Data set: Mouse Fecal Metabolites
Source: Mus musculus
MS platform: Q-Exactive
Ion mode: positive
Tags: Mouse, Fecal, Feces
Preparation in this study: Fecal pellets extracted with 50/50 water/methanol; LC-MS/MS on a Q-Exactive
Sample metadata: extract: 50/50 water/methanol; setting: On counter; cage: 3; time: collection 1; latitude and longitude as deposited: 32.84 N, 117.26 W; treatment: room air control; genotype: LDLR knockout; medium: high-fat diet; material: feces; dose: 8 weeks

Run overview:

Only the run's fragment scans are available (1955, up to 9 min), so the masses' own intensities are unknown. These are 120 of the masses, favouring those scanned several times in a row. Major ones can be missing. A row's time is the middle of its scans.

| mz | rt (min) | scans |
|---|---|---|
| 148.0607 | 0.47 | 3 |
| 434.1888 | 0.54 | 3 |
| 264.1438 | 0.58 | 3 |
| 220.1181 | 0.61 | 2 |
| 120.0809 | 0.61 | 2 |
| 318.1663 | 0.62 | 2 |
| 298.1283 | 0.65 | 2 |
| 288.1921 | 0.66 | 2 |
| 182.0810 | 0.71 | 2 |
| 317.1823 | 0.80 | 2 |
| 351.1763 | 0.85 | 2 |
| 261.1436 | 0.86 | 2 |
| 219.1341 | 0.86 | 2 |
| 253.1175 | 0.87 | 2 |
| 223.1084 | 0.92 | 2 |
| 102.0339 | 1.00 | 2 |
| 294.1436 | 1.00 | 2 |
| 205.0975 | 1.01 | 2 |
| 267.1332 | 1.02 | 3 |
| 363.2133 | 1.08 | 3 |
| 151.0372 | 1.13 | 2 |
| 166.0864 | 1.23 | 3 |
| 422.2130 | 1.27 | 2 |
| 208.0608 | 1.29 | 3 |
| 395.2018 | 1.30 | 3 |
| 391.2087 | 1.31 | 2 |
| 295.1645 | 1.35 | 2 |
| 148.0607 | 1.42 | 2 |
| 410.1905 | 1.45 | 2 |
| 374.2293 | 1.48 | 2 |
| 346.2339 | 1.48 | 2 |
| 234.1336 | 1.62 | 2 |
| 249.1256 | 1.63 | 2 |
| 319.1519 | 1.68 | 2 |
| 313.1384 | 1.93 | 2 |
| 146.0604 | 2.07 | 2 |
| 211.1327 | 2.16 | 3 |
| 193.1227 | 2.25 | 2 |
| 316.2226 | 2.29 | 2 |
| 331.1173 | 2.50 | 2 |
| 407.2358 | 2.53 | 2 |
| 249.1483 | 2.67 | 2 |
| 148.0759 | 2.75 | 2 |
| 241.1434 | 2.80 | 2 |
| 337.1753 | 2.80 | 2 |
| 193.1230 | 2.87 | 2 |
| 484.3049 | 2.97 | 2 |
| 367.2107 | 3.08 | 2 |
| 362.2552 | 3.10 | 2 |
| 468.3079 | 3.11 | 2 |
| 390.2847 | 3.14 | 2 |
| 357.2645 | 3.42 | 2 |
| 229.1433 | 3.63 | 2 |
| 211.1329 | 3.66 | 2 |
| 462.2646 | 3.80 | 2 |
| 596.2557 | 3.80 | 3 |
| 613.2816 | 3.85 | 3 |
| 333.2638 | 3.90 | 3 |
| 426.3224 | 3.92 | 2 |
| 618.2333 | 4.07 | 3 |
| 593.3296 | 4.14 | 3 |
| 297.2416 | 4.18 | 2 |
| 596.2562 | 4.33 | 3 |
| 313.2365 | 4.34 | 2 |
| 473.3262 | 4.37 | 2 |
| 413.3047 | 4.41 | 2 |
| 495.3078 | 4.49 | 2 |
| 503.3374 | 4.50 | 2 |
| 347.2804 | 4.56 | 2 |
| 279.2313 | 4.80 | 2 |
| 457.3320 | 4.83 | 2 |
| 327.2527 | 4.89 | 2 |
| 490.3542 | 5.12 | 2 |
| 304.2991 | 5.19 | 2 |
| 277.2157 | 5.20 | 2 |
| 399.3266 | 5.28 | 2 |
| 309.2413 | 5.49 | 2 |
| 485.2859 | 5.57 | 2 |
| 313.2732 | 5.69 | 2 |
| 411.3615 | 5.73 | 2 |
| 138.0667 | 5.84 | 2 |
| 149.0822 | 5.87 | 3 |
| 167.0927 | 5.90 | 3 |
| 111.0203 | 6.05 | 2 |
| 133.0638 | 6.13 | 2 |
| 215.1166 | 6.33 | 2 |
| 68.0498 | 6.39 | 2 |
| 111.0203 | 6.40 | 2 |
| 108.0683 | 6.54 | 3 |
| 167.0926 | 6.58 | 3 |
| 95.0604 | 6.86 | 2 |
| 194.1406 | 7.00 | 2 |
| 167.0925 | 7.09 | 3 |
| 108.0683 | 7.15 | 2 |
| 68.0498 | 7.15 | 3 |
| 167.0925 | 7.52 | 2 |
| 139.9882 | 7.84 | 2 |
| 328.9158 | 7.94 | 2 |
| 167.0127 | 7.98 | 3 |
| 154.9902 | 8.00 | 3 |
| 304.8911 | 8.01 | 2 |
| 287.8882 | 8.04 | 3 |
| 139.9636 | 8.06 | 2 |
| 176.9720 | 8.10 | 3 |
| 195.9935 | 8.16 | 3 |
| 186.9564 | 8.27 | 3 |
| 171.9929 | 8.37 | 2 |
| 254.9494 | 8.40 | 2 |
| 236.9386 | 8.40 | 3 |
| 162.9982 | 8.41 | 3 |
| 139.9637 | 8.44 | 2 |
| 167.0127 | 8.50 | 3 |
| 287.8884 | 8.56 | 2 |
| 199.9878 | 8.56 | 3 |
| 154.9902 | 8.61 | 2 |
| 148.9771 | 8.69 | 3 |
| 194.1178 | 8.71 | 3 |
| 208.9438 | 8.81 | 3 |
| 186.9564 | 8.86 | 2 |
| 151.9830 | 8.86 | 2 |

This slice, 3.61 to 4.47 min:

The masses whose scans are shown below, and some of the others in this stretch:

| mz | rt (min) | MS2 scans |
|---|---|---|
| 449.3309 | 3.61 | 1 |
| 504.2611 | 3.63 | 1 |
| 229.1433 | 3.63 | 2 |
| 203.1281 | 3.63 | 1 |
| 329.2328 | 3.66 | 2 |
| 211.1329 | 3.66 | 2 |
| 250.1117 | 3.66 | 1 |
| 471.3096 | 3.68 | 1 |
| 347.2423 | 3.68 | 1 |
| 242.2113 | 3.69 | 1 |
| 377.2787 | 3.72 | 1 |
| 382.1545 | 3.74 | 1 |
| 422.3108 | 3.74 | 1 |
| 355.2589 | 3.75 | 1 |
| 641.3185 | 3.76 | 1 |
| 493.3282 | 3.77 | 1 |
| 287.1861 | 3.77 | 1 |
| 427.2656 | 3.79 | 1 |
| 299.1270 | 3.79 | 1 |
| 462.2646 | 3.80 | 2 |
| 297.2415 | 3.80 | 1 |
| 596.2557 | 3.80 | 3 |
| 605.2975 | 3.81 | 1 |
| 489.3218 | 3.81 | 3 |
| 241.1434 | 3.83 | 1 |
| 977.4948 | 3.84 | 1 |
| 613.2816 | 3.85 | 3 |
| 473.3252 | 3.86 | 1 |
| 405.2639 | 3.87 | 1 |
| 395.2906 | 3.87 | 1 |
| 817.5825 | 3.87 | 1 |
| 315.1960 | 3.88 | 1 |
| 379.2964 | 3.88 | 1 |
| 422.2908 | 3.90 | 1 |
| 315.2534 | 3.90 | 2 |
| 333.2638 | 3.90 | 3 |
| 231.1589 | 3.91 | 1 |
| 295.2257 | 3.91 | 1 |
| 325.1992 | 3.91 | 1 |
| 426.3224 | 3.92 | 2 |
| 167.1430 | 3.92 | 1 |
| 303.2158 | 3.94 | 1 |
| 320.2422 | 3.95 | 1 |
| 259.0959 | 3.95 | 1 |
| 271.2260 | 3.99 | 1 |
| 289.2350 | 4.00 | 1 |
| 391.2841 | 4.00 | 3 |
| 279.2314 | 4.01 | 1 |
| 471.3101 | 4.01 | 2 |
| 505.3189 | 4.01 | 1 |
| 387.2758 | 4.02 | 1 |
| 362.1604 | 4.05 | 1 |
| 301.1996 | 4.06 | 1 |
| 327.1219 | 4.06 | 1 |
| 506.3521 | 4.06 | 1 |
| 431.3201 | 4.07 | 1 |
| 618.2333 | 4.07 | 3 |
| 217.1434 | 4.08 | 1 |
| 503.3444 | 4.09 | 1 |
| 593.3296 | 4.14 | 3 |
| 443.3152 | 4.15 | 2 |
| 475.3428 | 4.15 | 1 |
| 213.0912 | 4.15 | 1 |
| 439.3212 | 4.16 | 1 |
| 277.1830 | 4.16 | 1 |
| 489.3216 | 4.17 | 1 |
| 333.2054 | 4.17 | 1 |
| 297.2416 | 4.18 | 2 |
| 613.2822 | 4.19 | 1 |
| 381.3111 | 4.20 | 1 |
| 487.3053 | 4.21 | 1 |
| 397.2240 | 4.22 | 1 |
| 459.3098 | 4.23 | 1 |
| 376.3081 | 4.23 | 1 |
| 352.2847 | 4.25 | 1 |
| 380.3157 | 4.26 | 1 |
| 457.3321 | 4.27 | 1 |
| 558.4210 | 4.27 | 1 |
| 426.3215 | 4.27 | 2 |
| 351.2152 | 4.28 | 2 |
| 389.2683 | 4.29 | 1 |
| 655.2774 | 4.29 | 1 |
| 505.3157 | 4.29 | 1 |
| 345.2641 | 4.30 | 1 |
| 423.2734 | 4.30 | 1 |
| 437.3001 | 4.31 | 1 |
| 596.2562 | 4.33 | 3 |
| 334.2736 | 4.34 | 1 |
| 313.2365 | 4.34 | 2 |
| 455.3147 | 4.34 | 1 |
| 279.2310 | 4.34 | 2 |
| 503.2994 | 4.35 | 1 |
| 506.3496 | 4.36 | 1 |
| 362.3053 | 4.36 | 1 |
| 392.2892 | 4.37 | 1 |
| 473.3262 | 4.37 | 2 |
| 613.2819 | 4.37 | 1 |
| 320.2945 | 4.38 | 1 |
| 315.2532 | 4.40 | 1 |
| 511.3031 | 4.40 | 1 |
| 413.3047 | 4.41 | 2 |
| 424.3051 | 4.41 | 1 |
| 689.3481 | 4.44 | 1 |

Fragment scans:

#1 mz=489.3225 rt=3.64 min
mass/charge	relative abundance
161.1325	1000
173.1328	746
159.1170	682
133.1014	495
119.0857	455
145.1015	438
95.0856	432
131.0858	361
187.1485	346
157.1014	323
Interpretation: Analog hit: Arjungenin | CC1(C)CCC2(C(=O)O)CCC3(C)C(=CCC4C5(C)CC(O)C(O)C(C)(CO)C5CCC43C)C2C1O | [M+H-H2O]+ | delta +1.9793 | +O -CH2. That gives C29H45O6+. The scaffold is a hypothesis.

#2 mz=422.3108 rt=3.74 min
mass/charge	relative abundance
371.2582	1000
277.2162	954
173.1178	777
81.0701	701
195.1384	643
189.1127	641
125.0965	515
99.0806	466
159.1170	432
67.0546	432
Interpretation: The ion is C21H44NO7+. Confidence 0.97. Likely class: Fatty Acyls.

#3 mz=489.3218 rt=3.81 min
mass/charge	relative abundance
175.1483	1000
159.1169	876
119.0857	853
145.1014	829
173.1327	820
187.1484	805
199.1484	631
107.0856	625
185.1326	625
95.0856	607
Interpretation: Peaks explained: 175.1483 C13H19+, 159.1169 C12H15+, 119.0857 C9H11+. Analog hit: Bridgesigenin A | CC1(CO)CC2C3=CCC4C5(C)CCC(O)C(C)(C)C5CCC4(C)C3(C)C3CC2(CC1O)C(=O)O3 | [M+H]+ | delta +1.9793 | +O -CH2. So [M+H]+ of C29H44O6. Treat the relationship as a lead only.

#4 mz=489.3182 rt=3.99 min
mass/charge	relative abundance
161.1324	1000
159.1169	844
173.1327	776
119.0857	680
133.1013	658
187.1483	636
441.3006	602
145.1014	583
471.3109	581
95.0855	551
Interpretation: Losses from the precursor: H2O to 471.3109. By mass alone: 173.1327 C13H17+, 159.1169 C12H15+, 145.1014 C11H13+, 133.1013 C10H13+, 119.0857 C9H11+. Ranked ion formulas (unconfirmed): C24H45N2O8+, score 0.28. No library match.

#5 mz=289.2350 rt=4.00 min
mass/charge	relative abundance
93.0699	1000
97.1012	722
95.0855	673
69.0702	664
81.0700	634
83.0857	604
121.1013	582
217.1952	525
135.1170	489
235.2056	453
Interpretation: Losses from the precursor: 3 H2O to 235.2056. Ion C16H33O4+, likely [M+H]+ of C16H32O4; structure open. Confidence 1.00.
Structure candidates for C16H32O4 [M+H]+, most likely first:
  10,16-dihydroxyhexadecanoic acid, O=C(O)CCCCCCCCC(O)CCCCCCO (13%)
  9,16-dihydroxy-palmitic acid, O=C(O)CCCCCCCC(O)CCCCCCCO (5%)
  11,16-dihydroxyhexadecanoic acid, O=C(O)CCCCCCCCCC(O)CCCCCO (3%)
  not listed (79%)

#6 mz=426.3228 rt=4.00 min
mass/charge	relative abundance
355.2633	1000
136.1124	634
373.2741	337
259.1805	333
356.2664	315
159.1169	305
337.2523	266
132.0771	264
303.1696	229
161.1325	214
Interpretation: Assigned ions: 373.2741 C24H37O3+, 355.2633 C24H35O2+, 337.2523 C24H33O+, 159.1169 C12H15+. The ion is C24H44NO5+. Confidence 1.00.

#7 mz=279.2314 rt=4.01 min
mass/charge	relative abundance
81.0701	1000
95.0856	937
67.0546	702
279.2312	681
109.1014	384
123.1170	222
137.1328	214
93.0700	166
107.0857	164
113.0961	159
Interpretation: The ion is C18H31O2+. Confidence 1.00.

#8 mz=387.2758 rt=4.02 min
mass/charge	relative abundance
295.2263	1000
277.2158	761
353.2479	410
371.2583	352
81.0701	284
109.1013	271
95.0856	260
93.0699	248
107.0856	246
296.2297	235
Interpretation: Ion C21H39O6+, likely [M+H]+ of C21H38O6; structure open. Confidence 0.86.

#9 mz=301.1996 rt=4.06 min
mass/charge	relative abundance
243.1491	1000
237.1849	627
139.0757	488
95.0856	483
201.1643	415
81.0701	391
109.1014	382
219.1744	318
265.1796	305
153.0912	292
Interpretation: Losses from the precursor: 2 H2O to 265.1796, CH2O2 + H2O to 237.1849. Peaks explained: 237.1849 C15H25O2+, 201.1643 C15H21+, 139.0757 C8H11O2+, 109.1014 C8H13+, 95.0856 C7H11+, 81.0701 C6H9+. Ion C16H29O5+, likely [M+H]+ of C16H28O5; structure open. Confidence 0.94.

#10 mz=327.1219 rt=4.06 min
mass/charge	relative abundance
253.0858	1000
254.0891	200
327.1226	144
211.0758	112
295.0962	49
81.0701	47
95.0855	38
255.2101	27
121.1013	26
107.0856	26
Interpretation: Ion C19H19O5+, likely [M+H]+ of C19H18O5; structure open. Confidence 0.80.

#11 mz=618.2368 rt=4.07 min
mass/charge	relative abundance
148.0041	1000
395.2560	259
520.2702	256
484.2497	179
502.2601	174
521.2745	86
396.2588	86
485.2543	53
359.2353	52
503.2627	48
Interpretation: Tentatively 3-Sulfocholyltaurine, CC(CCC(=O)NCCS(=O)(=O)O)C1CCC2C3C(O)CC4CC(OS(=O)(=O)O)CCC4(C)C3CC(O)C12C or a related isomer (C26H45NO10S2, [M+Na]+). Confidence 0.52.
Structure candidates for C26H45NO10S2 [M+Na]+, most likely first:
  3-Sulfocholyltaurine, CC(CCC(=O)NCCS(=O)(=O)O)C1CCC2C3C(O)CC4CC(OS(=O)(=O)O)CCC4(C)C3CC(O)C12C (14%)
  CC(CCC(=O)NCCS(=O)(=O)O)C1CCC2C3C(OS(=O)(=O)O)CC4CC(O)CCC4(C)C3CC(O)C12C (9%)
  CC(CCC(=O)NCCS(=O)(=O)O)C1CCC2C3C(OS(=O)(=O)O)C(O)C4CC(O)CCC4(C)C3CCC12C (7%)
  not listed (70%)

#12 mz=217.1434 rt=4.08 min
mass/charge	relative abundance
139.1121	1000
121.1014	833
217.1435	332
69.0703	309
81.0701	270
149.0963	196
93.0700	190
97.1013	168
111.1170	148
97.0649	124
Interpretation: Level 2: 10-Methoxy-10-oxodecanoic acid | C11H20O4 | [M+H]+ | C(CCCCCCC(=O)OC)CC(=O)O Lipid shorthand: FA 10:1;O2 methyl ester.

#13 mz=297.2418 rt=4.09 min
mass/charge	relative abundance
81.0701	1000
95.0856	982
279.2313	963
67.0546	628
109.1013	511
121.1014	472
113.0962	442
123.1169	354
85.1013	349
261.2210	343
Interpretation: The ion is C18H33O3+. This ion alone may not settle the call. Confidence 0.95.

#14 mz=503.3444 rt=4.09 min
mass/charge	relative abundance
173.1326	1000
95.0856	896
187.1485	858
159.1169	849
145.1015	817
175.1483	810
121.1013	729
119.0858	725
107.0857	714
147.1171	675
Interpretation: Tentative composition C29H47N2O5+. This ion alone may not settle the call. Confidence 0.61.

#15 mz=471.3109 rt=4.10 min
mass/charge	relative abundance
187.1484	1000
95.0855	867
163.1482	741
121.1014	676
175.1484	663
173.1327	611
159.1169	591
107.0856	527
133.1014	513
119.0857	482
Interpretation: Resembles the [M+H-H2O]+ spectrum of Arjungenin (CC1(C)CCC2(C(=O)O)CCC3(C)C(=CCC4C5(C)CC(O)C(O)C(C)(CO)C5CCC43C)C2C1O, m/z 487.3418); the precursor differs by -CH4. Ion formula C29H43O5+. Treat the relationship as a lead only.

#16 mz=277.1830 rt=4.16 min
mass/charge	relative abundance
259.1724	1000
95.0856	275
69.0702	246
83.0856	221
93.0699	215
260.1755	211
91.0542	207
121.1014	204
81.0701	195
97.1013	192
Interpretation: Losses from the precursor: H2O to 259.1724. Tentative composition C17H25O3+. Confidence 0.87.

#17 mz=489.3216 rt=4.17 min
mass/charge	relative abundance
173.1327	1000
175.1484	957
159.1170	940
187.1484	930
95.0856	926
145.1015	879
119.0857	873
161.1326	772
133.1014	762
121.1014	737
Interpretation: Assigned ions: 187.1484 C14H19+, 175.1484 C13H19+, 173.1327 C13H17+, 159.1170 C12H15+, 145.1015 C11H13+, 95.0856 C7H11+. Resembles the [M+H-H2O]+ spectrum of Arjungenin (CC1(C)CCC2(C(=O)O)CCC3(C)C(=CCC4C5(C)CC(O)C(O)C(C)(CO)C5CCC43C)C2C1O, m/z 487.3418); the precursor differs by +O -CH2. That gives C29H45O6+. Treat the relationship as a lead only.

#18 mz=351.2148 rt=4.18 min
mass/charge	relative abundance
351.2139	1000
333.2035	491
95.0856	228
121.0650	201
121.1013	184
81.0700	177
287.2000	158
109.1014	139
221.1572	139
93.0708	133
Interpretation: Losses from the precursor: H2O to 333.2035, CH2O2 + H2O to 287.2000. Assigned ions: 333.2035 C20H29O4+, 287.2000 C19H27O2+, 121.0650 C8H9O+, 109.1014 C8H13+, 95.0856 C7H11+, 81.0700 C6H9+. Tentative composition C20H31O5+. Confidence 0.84.

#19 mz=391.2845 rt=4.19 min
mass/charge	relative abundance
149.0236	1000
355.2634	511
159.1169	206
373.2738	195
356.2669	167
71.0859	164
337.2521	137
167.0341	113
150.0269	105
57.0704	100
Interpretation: Assigned product ions: 355.2634 C24H35O2+, 149.0236 C8H5O3+. The ion is C24H39O4+. Confidence 1.00.

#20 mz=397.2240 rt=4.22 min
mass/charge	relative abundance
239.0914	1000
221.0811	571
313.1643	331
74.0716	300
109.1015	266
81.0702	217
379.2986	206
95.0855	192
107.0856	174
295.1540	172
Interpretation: By mass alone: 109.1015 C8H13+, 107.0856 C8H11+, 95.0855 C7H11+, 81.0702 C6H9+, 74.0716 C2H8N3+. Ranked ion formulas (unconfirmed): C22H29N4O3+, score 0.15. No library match.

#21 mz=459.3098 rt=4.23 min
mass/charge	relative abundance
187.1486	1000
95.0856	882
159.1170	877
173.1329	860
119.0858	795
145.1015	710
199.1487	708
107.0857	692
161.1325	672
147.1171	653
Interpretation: By mass alone: 173.1329 C13H17+, 159.1170 C12H15+, 145.1015 C11H13+, 119.0858 C9H11+, 95.0856 C7H11+. Formula: undetermined. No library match.

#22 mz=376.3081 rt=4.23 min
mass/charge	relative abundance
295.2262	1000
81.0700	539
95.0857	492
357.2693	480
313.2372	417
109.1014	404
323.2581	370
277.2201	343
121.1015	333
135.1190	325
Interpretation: By mass alone: 109.1014 C8H13+, 95.0857 C7H11+, 81.0700 C6H9+. Ranked ion formulas (unconfirmed): C20H42NO5+, score 0.16. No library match.

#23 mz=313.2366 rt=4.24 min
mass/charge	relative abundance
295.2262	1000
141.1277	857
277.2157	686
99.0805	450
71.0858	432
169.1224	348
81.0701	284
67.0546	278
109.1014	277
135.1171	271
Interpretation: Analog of FA 18:2;O; mass difference +15.9949, +O. So [M+H]+ of C18H32O4. The formula is firmer than the structure.

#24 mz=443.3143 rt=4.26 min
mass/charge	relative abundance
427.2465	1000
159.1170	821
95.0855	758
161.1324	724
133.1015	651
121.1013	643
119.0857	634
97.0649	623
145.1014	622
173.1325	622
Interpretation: The ion is C28H43O4+. Confidence 1.00.

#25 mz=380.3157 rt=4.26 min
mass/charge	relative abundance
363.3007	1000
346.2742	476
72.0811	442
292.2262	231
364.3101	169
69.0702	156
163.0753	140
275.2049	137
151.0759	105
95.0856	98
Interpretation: Assigned ions: 346.2742 C22H36NO2+, 292.2262 C18H30NO2+, 72.0811 C4H10N+, 69.0702 C5H9+. Tentative composition C23H42NO3+. Confidence 0.50.

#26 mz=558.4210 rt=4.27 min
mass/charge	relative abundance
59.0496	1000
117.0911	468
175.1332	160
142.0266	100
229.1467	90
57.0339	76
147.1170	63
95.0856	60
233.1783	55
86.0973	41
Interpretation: Likely PPG (9), CC(O)COC(C)COC(C)COC(C)COC(C)COC(C)COC(C)COC(C)COC(C)CO (C27H56O10, [M+NH4]+). Confidence 0.86.
Structure candidates for C27H56O10 [M+NH4]+, most likely first:
  PPG (9), CC(O)COC(C)COC(C)COC(C)COC(C)COC(C)COC(C)COC(C)COC(C)CO (86%)
  not listed (14%)

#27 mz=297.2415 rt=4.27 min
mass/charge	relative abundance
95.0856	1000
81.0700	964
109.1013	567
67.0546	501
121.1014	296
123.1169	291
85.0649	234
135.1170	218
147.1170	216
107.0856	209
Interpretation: Tentatively the lipid FA 18:1;O2 (C18H34O4, [M+H-H2O]+). Confidence 0.55.

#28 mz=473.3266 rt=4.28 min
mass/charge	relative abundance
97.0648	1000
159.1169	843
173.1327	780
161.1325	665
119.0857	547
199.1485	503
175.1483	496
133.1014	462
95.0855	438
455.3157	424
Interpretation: Assigned product ions: 173.1327 C13H17+, 161.1325 C12H17+, 159.1169 C12H15+, 97.0648 C6H9O+. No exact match. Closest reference: Asiatic Acid, CC1CCC2(C(=O)O)CCC3(C)C(=CCC4C5(C)CC(O)C(O)C(C)(CO)C5CCC43C)C2C1C ([M+H-H2O]+ 471.3469), shifted by +1.9793 (+O -CH2). That gives C29H45O5+. The formula is firmer than the structure.

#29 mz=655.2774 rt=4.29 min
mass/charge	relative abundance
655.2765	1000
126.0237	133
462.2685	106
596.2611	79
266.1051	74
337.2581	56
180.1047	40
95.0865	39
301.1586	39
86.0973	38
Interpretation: By mass alone: 95.0865 C7H11+, 86.0973 C5H12N+. Formula: undetermined. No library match.

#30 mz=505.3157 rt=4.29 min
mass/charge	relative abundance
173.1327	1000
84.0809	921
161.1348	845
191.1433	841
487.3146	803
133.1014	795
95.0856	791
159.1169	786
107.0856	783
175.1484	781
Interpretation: By mass alone: 173.1327 C13H17+, 159.1169 C12H15+, 133.1014 C10H13+, 95.0856 C7H11+, 84.0809 C5H10N+. Formula: undetermined. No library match.

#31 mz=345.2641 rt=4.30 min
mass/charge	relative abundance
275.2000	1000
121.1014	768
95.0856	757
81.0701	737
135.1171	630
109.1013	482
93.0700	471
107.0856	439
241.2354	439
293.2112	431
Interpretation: By mass alone: 135.1171 C10H15+, 109.1013 C8H13+, 95.0856 C7H11+, 93.0700 C7H9+, 81.0701 C6H9+. Formula: undetermined. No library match.

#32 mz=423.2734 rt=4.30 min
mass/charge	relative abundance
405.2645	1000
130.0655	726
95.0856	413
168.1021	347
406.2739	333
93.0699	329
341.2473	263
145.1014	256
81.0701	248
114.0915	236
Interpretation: Losses from the precursor: H2O to 405.2645. Ion C24H39O6+, likely [M+H]+ of C24H38O6; structure open. A better scan would help confirm this. Confidence 0.89.

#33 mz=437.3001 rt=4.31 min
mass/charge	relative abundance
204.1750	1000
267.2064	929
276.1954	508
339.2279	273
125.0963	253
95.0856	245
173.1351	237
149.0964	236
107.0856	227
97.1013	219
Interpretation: By mass alone: 107.0856 C8H11+, 97.1013 C7H13+, 95.0856 C7H11+. Ranked ion formulas (unconfirmed): C24H41N2O5+, score 0.29. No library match.

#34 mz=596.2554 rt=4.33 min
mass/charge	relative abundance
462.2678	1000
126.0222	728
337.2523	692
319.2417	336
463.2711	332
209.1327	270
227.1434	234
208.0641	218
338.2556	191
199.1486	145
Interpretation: Tentatively 3-Sulfocholyltaurine, CC(CCC(=O)NCCS(=O)(=O)O)C1CCC2C3C(O)CC4CC(OS(=O)(=O)O)CCC4(C)C3CC(O)C12C or a related isomer (C26H45NO10S2, [M+H]+). Confidence 0.52. Likely class: Steroids and steroid derivatives.
Structure candidates for C26H45NO10S2 [M+H]+, most likely first:
  3-Sulfocholyltaurine, CC(CCC(=O)NCCS(=O)(=O)O)C1CCC2C3C(O)CC4CC(OS(=O)(=O)O)CCC4(C)C3CC(O)C12C (40%)
  CC(CCC(=O)NCCS(=O)(=O)O)C1CCC2C3C(OS(=O)(=O)O)CC4CC(O)CCC4(C)C3CC(O)C12C (13%)
  CC(CCC(=O)NCCS(=O)(=O)O)C1CCC2C3C(OS(=O)(=O)O)C(O)C4CC(O)CCC4(C)C3CCC12C (6%)
  not listed (41%)

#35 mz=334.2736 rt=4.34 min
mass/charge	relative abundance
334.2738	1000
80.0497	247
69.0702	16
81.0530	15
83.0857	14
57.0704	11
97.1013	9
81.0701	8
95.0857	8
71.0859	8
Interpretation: Likely 16-pyridin-1-ium-1-ylhexadecanoic acid, O=C(O)CCCCCCCCCCCCCCC[n+]1ccccc1 or a close isomer (C21H36NO2, [M]+). Confidence 0.73.

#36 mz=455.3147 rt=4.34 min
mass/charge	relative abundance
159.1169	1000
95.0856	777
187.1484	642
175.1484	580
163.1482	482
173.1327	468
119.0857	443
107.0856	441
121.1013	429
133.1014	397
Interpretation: Level 3: related to the [M+H-H2O]+ ion of Asiatic Acid, CC1CCC2(C(=O)O)CCC3(C)C(=CCC4C5(C)CC(O)C(O)C(C)(CO)C5CCC43C)C2C1C, with -CH4 (-16.0313 Da). Ion formula C29H43O4+. The formula is firmer than the structure.

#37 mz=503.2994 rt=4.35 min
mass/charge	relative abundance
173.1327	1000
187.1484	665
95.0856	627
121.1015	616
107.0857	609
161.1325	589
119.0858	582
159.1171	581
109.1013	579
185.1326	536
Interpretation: Tentative composition C29H43O7+. A better scan would help confirm this. Confidence 0.89.

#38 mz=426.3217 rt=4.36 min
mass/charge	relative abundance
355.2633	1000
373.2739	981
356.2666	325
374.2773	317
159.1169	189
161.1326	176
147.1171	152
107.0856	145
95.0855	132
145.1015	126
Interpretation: Assigned product ions: 373.2739 C24H37O3+, 355.2633 C24H35O2+, 161.1326 C12H17+, 159.1169 C12H15+. [M+NH4]+ of C24H40O5: cholic acid, CC(CCC(=O)O)C1CCC2C3C(O)CC4CC(O)CCC4(C)C3CC(O)C12C, or an isomer much like it. Confidence 0.98.
Structure candidates for C24H40O5 [M+NH4]+, most likely first:
  cholic acid, CC(CCC(=O)O)C1CCC2C3C(O)CC4CC(O)CCC4(C)C3CC(O)C12C (45%)
  Muricholic acid, CC(CCC(=O)O)C1CCC2C3C(O)C(O)C4CC(O)CCC4(C)C3CCC12C (10%)
  CC(CCC(=O)O)C1C(O)CC2C3C(O)CC4CCCCC4(C)C3CC(O)C21C (7%)
  CC(CCC(=O)O)C1CC(O)C2C3CCC4CC(O)CCC4(C)C3C(O)CC12C (5%)
  1,3,12-Trihydroxycholan-24-oic acid, CC(CCC(=O)O)C1CCC2C3CCC4CC(O)CC(O)C4(C)C3CC(O)C12C (4%)
  not listed (29%)

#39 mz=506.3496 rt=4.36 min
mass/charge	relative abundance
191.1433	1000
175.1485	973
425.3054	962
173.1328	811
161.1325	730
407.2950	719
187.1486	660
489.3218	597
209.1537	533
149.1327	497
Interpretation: Losses from the precursor: NH3 to 489.3218. Ion C29H48NO6+, likely [M+NH4]+ of C29H44O6; structure open. A better scan would help confirm this. Confidence 0.83.
Structure candidates for C29H44O6 [M+NH4]+, most likely first:
  CC1(C)CCC2(C(=O)O)CCC3=C(CCC4C3(C)CCC3C4(C)CC(O)C(O)C3(C)C(=O)O)C2C1 (20%)
  CC1(C)CC2C3=CCC4C(C)(CC(=O)O)C(C(C)(C)C(=O)O)CCC4(C)C3(C)CCC2(C(=O)O)C1 (3%)
  not listed (77%)

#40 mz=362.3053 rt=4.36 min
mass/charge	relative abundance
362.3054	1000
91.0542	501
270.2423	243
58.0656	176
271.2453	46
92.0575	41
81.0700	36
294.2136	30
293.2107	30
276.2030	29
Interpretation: Likely C[N+](C)(CCCCCCCCCCCCCC(=O)O)Cc1ccccc1 or a close isomer (C23H40NO2, [M]+). Confidence 0.74.

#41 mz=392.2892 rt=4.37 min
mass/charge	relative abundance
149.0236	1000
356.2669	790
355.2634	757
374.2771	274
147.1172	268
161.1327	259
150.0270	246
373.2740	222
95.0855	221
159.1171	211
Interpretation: Losses from the precursor: H2O to 374.2771, 2 H2O to 356.2669. By mass alone: 161.1327 C12H17+, 159.1171 C12H15+, 147.1172 C11H15+, 95.0855 C7H11+. Formula: undetermined. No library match.

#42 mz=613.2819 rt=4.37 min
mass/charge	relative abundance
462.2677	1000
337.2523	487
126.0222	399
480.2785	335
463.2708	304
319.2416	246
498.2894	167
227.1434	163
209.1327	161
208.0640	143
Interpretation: Comes out with scan 34, and together they fit one molecule, C26H45NO10S2, as [M+H]+ there and [M+NH4]+ here. Tentatively 3-Sulfocholyltaurine, CC(CCC(=O)NCCS(=O)(=O)O)C1CCC2C3C(O)CC4CC(OS(=O)(=O)O)CCC4(C)C3CC(O)C12C or a related isomer (C26H45NO10S2, [M+NH4]+). Confidence 0.52.
Structure candidates for C26H45NO10S2 [M+NH4]+, most likely first:
  3-Sulfocholyltaurine, CC(CCC(=O)NCCS(=O)(=O)O)C1CCC2C3C(O)CC4CC(OS(=O)(=O)O)CCC4(C)C3CC(O)C12C (28%)
  CC(CCC(=O)NCCS(=O)(=O)O)C1CCC2C3C(OS(=O)(=O)O)CC4CC(O)CCC4(C)C3CC(O)C12C (14%)
  CC(CCC(=O)NCCS(=O)(=O)O)C1CCC2C3C(O)CC4CC(O)CCC4(C)C3CC(OS(=O)(=O)O)C12C (in silico) (3%)
  not listed (55%)

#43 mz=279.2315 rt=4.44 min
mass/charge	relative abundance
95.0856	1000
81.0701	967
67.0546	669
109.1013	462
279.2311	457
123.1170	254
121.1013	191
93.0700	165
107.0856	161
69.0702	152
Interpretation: Assigned product ions: 123.1170 C9H15+, 109.1013 C8H13+, 95.0856 C7H11+, 93.0700 C7H9+, 81.0701 C6H9+, 67.0546 C5H7+. The ion is C18H31O2+. Possibly formed in the source. Confidence 1.00.

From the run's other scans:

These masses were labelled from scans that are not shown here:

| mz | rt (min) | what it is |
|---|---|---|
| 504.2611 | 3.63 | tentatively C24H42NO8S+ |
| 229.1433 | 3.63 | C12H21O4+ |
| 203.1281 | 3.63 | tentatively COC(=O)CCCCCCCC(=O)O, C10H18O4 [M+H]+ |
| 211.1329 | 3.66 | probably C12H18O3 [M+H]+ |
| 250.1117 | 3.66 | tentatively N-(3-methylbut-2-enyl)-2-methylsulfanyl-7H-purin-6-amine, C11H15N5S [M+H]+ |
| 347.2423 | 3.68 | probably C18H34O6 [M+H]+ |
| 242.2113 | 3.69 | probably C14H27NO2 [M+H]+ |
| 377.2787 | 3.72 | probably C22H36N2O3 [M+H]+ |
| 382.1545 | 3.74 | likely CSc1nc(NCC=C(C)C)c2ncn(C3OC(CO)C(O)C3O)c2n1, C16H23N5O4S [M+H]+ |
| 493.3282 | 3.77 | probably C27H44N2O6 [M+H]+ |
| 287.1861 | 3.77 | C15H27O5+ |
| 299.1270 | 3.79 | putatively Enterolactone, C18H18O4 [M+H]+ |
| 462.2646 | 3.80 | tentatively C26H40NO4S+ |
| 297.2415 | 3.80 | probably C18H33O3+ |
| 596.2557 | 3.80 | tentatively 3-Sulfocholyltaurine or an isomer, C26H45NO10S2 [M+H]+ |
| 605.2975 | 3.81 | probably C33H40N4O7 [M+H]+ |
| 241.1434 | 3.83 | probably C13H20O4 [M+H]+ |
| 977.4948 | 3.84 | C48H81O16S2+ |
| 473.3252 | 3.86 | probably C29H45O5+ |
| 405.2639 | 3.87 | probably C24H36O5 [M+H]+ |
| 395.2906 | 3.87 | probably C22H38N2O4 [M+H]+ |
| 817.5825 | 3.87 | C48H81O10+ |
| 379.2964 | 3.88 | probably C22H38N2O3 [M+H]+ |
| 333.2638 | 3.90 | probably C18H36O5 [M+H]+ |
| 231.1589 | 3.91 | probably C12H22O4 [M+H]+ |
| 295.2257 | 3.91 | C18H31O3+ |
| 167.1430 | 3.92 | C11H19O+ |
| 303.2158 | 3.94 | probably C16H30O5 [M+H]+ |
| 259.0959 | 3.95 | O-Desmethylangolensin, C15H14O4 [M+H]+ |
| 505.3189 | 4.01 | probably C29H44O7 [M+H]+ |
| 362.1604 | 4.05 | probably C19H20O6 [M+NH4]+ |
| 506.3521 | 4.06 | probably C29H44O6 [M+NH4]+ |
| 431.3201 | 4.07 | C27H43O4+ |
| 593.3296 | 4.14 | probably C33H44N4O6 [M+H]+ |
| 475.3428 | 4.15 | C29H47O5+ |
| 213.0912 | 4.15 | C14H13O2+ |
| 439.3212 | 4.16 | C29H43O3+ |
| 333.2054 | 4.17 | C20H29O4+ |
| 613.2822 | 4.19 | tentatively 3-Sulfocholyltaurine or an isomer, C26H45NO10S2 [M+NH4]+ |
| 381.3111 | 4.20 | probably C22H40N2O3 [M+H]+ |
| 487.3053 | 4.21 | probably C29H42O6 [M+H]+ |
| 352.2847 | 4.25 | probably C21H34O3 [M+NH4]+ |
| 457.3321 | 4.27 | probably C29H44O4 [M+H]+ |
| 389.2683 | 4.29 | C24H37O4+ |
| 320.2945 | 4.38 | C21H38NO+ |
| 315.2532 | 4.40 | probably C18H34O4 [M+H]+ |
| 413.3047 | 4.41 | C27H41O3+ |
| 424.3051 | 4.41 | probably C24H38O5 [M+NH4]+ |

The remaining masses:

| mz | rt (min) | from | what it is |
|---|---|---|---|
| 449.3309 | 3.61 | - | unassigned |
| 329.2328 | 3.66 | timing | probably [M+H-H2O]+ of the molecule that gives 347.2423 (C18H34O6) |
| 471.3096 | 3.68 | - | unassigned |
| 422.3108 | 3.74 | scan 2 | C21H44NO7+ |
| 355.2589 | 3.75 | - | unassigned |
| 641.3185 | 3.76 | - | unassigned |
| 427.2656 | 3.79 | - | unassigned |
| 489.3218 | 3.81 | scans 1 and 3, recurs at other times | probably C29H44O6 [M+H]+ (perhaps background, or a peak's tail) |
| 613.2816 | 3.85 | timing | probably [M+NH4]+ of the molecule that gives 596.2557 (tentatively 3-Sulfocholyltaurine or an isomer) |
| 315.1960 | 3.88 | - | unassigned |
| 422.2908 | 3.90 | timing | probably [M+NH4]+ of the molecule that gives 405.2639 (C24H36O5) |
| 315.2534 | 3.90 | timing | probably [M+H-H2O]+ of the molecule that gives 333.2638 (C18H36O5) |
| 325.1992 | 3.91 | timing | probably [M+Na]+ of the molecule that gives 303.2158 (C16H30O5) |
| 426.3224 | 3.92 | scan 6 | C24H44NO5+ |
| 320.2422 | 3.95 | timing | probably [M+NH4]+ of the molecule that gives 303.2158 (C16H30O5) |
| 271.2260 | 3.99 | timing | probably [M+H-H2O]+ of the molecule that gives 289.2350 (C16H32O4) |
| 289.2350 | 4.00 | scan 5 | probably C16H32O4 [M+H]+ |
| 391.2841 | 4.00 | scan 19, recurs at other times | C24H39O4+ (perhaps background, or a peak's tail) |
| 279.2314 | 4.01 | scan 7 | C18H31O2+ |
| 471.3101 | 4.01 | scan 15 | C29H43O5+ |
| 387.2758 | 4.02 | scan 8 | probably C21H38O6 [M+H]+ |
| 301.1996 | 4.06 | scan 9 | probably C16H28O5 [M+H]+ |
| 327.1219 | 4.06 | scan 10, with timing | probably [M+H-H2O]+ of the molecule that gives 362.1604 (C19H20O6) |
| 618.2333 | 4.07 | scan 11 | tentatively 3-Sulfocholyltaurine or an isomer, C26H45NO10S2 [M+Na]+ |
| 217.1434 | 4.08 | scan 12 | putatively 10-Methoxy-10-oxodecanoic acid, C11H20O4 [M+H]+, usually a lab contaminant |
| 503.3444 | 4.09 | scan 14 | tentatively C29H47N2O5+ |
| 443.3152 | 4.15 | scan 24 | C28H43O4+ |
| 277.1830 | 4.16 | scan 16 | tentatively C17H25O3+ |
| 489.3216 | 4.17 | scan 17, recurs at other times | C29H45O6+ (perhaps background, or a peak's tail) |
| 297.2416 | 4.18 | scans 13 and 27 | tentatively FA 18:1;O2, C18H34O4 [M+H-H2O]+ |
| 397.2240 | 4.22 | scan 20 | unassigned |
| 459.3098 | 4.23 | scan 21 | unassigned |
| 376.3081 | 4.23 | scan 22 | unassigned |
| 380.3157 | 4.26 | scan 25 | tentatively C23H42NO3+ |
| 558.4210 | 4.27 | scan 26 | likely PPG (9), C27H56O10 [M+NH4]+, usually a lab contaminant |
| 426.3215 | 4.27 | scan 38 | cholic acid or an isomer, C24H40O5 [M+NH4]+ |
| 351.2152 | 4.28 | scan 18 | tentatively C20H31O5+ |
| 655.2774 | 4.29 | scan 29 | unassigned |
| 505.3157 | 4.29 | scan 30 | unassigned |
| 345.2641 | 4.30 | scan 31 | unassigned |
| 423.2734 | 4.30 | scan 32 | probably C24H38O6 [M+H]+ |
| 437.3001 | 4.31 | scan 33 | unassigned |
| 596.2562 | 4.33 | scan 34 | tentatively 3-Sulfocholyltaurine or an isomer, C26H45NO10S2 [M+H]+ |
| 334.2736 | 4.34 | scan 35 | likely 16-pyridin-1-ium-1-ylhexadecanoic acid or an isomer, C21H36NO2 [M]+ |
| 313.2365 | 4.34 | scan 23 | probably C18H32O4 [M+H]+ |
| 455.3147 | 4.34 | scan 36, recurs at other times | C29H43O4+ (perhaps background, or a peak's tail) |
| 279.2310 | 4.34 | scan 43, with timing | probably [M+H-2H2O]+ of the molecule that gives 315.2532 (C18H34O4) |
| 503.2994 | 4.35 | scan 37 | tentatively C29H43O7+ |
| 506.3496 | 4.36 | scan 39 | probably C29H44O6 [M+NH4]+ |
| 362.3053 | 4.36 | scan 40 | likely C[N+](C)(CCCCCCCCCCCCCC(=O)O)Cc1ccccc1 or an isomer, C23H40NO2 [M]+ |
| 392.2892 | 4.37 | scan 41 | unassigned |
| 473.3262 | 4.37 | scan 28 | C29H45O5+ |
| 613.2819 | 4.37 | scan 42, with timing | probably [M+NH4]+ of the molecule that gives 596.2562 (tentatively 3-Sulfocholyltaurine or an isomer) |
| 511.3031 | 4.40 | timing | probably [M+Na]+ of the molecule that gives 506.3496 (C29H44O6) |
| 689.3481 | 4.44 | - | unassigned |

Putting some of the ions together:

- At 3.68 min, 2 masses probably come from one molecule, C18H34O6: 347.2423 [M+H]+ and 329.2328 [M+H-H2O]+.
- At 3.80 min, 2 masses probably come from one molecule, tentatively 3-Sulfocholyltaurine or an isomer (C26H45NO10S2): 596.2557 [M+H]+ and 613.2816 [M+NH4]+.
- At 3.87 min, 2 masses probably come from one molecule, C24H36O5: 405.2639 [M+H]+ and 422.2908 [M+NH4]+.
- At 3.90 min, 2 masses probably come from one molecule, C18H36O5: 333.2638 [M+H]+ and 315.2534 [M+H-H2O]+.
- At 3.94 min, 3 masses probably come from one molecule, C16H30O5: 303.2158 [M+H]+, 325.1992 [M+Na]+ and 320.2422 [M+NH4]+.
- At 4.00 min, 2 masses probably come from one molecule, C16H32O4: 289.2350 [M+H]+ and 271.2260 [M+H-H2O]+.
- At 4.05 min, 2 masses probably come from one molecule, C19H20O6: 362.1604 [M+NH4]+ and 327.1219 [M+H-H2O]+.
- At 4.33 min, 2 masses probably come from one molecule, tentatively 3-Sulfocholyltaurine or an isomer (C26H45NO10S2): 596.2562 [M+H]+ and 613.2819 [M+NH4]+.
- At 4.36 min, 2 masses probably come from one molecule, C29H44O6: 506.3496 [M+NH4]+ and 511.3031 [M+Na]+.
- At 4.40 min, 2 masses probably come from one molecule, C18H34O4: 315.2532 [M+H]+ and 279.2310 [M+H-2H2O]+.